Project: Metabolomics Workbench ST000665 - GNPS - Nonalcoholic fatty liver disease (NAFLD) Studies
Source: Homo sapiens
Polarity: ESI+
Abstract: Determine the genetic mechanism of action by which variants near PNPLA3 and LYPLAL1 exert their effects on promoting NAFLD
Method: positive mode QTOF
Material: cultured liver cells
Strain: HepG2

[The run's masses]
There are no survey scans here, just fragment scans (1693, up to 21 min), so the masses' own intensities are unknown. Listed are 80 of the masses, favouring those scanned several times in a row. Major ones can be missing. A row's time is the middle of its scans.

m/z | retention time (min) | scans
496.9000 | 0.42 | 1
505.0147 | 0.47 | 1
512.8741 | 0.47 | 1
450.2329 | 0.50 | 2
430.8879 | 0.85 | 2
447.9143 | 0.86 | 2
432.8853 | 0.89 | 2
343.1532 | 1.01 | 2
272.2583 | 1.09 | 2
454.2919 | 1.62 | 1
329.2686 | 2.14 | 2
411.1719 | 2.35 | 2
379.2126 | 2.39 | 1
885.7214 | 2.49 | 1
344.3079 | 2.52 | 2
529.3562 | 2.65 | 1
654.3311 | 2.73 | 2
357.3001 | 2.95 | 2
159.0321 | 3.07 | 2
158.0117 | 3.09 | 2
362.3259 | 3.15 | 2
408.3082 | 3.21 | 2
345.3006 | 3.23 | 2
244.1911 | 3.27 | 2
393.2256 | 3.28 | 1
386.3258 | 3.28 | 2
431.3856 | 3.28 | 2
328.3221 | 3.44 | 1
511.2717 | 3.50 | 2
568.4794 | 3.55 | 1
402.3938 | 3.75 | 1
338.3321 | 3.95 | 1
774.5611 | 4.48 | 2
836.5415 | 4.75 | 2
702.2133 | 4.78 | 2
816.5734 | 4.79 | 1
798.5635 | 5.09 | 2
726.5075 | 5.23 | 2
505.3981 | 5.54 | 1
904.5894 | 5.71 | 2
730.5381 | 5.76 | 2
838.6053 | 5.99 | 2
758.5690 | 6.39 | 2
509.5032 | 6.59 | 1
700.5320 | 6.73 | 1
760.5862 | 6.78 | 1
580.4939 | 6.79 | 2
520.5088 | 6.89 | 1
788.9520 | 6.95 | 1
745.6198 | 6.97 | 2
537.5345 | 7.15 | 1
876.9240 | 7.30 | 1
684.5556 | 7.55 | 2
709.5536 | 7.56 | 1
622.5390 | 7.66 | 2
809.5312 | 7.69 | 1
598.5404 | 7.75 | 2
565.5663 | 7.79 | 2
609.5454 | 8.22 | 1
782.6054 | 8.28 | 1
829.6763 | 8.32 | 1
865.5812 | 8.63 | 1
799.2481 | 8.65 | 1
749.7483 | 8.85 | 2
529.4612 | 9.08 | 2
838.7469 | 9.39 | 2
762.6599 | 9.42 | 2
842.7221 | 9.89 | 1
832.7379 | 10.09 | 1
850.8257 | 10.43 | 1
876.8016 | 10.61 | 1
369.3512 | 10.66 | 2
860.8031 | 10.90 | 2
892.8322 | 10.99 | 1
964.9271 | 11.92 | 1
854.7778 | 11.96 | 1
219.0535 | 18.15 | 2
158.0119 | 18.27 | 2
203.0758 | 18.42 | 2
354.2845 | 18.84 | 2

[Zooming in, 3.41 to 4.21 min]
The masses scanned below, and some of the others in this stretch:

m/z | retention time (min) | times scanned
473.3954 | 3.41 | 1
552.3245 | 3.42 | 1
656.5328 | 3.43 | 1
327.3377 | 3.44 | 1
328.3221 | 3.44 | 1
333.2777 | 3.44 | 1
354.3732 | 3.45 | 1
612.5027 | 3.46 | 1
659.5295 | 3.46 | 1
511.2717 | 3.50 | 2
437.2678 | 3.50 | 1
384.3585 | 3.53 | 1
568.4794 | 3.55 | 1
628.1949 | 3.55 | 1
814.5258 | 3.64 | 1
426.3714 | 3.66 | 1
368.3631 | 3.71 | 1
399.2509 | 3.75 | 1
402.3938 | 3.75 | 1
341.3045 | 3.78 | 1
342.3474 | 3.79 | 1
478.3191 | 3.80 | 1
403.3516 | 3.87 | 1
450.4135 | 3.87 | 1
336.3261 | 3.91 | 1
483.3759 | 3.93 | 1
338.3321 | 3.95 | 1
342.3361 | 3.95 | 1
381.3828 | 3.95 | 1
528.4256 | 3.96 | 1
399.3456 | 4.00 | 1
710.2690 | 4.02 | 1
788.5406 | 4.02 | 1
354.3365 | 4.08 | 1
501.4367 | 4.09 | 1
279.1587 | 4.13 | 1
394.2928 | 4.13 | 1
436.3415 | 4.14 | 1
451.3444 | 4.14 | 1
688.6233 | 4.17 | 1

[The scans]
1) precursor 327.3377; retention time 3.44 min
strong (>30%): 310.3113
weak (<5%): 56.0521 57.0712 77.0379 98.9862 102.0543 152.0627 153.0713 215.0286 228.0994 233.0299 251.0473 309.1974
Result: Mass differences fit NH3 to 310.3113. Ranked ion formulas (unconfirmed): C20H43N2O+ 0.83. If right, neutral C20H42N2O, [M+H]+. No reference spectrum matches.

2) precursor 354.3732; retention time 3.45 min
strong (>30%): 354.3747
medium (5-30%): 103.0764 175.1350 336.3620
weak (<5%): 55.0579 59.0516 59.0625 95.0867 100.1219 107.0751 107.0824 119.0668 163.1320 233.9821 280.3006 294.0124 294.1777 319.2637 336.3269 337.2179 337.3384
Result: Ion formula probably C23H48NO+.

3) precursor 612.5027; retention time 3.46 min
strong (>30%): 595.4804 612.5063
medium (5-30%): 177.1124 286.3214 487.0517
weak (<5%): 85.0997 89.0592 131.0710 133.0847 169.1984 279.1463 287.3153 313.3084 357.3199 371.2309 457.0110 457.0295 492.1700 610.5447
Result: Likely formula C32H66O9 ([M+NH4]+, ion C32H70NO9+). A better scan would help confirm this. Confidence 0.71.
Peaks: m/z 612.5063 precursor; m/z 595.4804 C32H67O9+ (loss of NH3)
Structure candidates for C32H66O9 [M+NH4]+, most likely first: CCCCCCCCCCCCCCCCOCCOCCOCCOCCOCCOCCOCCOCCO 0.25; not listed 0.75

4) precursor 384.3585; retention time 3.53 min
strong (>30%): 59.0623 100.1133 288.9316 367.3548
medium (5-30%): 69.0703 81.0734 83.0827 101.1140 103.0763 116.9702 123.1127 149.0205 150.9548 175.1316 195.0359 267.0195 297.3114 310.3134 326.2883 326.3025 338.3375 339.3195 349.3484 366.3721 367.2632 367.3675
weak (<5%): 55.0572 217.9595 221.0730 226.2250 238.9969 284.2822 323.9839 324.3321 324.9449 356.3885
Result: Small ions: 103.0763 C5H11O2+, 100.1133 C6H14N+, 69.0703 C5H9+. No formula scored well. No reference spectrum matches.

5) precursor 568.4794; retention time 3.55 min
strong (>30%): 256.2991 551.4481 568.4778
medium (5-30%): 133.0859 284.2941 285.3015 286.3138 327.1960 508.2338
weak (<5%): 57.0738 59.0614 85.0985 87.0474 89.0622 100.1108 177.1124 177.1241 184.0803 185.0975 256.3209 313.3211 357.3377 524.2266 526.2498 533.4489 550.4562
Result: Ion formula probably C30H66NO8+. This spectrum alone may not be enough to confirm it. Confidence 0.69.
Peaks: m/z 568.4778 precursor; m/z 284.2941 C18H38NO+; m/z 256.2991 C17H38N+

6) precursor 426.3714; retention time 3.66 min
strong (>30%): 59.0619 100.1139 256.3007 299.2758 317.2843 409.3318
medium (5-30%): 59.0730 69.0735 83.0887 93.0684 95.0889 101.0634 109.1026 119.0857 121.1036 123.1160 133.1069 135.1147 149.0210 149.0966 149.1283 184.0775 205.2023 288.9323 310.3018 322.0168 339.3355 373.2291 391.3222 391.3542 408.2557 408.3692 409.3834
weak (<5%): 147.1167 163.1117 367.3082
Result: Small ions: 149.1283 C6H17N2O2+, 119.0857 C9H11+. No formula scored well. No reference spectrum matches.

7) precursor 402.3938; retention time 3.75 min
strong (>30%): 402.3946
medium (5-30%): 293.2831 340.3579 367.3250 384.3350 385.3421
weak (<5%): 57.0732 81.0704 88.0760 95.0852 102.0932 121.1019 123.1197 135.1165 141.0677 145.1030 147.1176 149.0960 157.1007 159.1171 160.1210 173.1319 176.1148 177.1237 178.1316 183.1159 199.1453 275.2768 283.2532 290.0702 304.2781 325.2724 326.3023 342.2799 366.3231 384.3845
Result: Likely formula C24H51NO3 ([M+H]+, ion C24H52NO3+).

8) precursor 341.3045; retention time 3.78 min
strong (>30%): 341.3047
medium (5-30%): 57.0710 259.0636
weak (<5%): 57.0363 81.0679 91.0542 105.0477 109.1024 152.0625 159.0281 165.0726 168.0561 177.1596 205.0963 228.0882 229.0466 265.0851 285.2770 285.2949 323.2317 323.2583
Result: Ion formula probably C21H41O3+.

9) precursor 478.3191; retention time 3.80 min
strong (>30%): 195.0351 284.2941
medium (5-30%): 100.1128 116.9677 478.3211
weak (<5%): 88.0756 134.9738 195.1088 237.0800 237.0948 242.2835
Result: Small ions: 100.1128 C6H14N+. Ranked ion formulas (unconfirmed): C24H48NO6S+ 0.24. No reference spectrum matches.

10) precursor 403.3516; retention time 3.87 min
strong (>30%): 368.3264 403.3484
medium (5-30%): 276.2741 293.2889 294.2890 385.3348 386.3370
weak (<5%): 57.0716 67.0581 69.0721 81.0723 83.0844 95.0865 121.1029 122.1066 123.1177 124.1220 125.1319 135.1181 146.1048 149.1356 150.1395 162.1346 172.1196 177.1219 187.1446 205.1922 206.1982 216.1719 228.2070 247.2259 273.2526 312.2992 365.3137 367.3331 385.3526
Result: Mass differences fit 2 H2O to 367.3331. Small ions: 135.1181 C10H15+. No formula scored well. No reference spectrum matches.

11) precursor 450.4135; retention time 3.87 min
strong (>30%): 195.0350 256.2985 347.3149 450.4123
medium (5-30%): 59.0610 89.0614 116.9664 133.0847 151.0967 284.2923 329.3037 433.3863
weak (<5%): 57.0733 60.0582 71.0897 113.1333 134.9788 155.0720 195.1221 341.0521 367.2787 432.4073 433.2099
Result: Mass differences fit NH3 to 433.3863. Small ions: 59.0610 C2H7N2+. No formula scored well. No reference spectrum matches.

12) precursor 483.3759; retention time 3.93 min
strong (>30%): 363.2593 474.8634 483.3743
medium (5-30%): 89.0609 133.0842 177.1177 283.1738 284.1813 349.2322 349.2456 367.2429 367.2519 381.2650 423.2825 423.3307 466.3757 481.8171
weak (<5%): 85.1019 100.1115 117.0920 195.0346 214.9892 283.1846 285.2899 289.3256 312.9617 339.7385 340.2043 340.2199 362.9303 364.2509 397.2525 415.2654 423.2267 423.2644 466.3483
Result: Small ions: 117.0920 C6H13O2+, 89.0609 C4H9O2+. Often a marker: 89.0609 (polyethylene glycol unit); isomers are possible. No formula scored well. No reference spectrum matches.

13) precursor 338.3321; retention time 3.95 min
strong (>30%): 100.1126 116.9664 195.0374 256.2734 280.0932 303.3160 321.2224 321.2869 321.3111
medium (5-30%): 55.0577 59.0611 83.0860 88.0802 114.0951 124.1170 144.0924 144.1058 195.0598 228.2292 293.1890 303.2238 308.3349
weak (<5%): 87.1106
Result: Ion formula probably C22H42NO+. The selected precursor is its M+2 isotope peak.

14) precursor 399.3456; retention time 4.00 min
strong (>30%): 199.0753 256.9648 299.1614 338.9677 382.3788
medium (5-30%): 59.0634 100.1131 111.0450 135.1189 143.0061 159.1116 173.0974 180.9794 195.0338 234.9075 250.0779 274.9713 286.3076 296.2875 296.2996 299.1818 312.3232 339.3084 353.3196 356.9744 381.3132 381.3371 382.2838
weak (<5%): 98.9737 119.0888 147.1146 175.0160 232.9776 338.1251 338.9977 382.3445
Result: Mass differences fit H2O to 381.3371. Small ions: 111.0450 C6H7O2+, 100.1131 C6H14N+. No formula scored well. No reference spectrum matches.

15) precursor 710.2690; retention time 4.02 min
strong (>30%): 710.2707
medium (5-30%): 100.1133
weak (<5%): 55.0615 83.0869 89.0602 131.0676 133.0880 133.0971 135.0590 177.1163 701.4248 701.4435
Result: Small ions: 133.0971 C5H13N2O2+, 100.1133 C6H14N+, 89.0602 C4H9O2+. No formula scored well. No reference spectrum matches.

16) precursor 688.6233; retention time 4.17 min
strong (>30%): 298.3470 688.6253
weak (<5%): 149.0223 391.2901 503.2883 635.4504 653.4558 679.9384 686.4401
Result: Ranked ion formulas (unconfirmed): C44H82NO4+ 0.40. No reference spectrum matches.

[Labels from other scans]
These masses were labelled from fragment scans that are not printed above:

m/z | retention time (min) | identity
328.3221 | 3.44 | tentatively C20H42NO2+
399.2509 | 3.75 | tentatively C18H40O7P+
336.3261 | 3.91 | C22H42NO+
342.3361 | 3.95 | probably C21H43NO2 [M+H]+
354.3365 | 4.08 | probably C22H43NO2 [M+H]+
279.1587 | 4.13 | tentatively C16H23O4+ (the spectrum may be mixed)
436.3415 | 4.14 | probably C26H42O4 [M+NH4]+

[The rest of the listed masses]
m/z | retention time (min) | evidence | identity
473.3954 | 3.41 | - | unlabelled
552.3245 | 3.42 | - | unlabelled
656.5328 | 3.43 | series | probably an ethoxylated polymer, in a series 44.026 Da apart in neutral mass
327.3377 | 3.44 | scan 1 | unlabelled
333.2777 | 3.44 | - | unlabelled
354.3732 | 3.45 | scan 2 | tentatively C23H48NO+
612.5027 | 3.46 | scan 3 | probably C32H66O9 [M+NH4]+, in a PEG-type series, so probably a contaminant
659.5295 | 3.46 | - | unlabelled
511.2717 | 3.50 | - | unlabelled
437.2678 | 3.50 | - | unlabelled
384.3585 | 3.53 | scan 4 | unlabelled
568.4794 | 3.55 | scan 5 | tentatively C30H66NO8+, in a PEG-type series, so probably a contaminant
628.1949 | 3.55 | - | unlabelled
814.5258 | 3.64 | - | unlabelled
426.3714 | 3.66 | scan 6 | unlabelled
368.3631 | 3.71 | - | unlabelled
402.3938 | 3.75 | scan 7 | probably C24H51NO3 [M+H]+
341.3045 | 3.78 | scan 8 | tentatively C21H41O3+
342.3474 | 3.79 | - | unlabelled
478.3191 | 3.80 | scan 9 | unlabelled
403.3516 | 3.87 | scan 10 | unlabelled
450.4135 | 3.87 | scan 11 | unlabelled
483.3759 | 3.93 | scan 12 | unlabelled
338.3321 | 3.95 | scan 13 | perhaps an isotope peak of C22H42NO+
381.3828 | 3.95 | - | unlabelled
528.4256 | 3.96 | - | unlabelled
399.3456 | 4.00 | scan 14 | unlabelled
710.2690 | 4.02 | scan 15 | unlabelled
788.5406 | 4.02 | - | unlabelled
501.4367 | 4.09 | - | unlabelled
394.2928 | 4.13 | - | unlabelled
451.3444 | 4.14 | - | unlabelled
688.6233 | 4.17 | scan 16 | unlabelled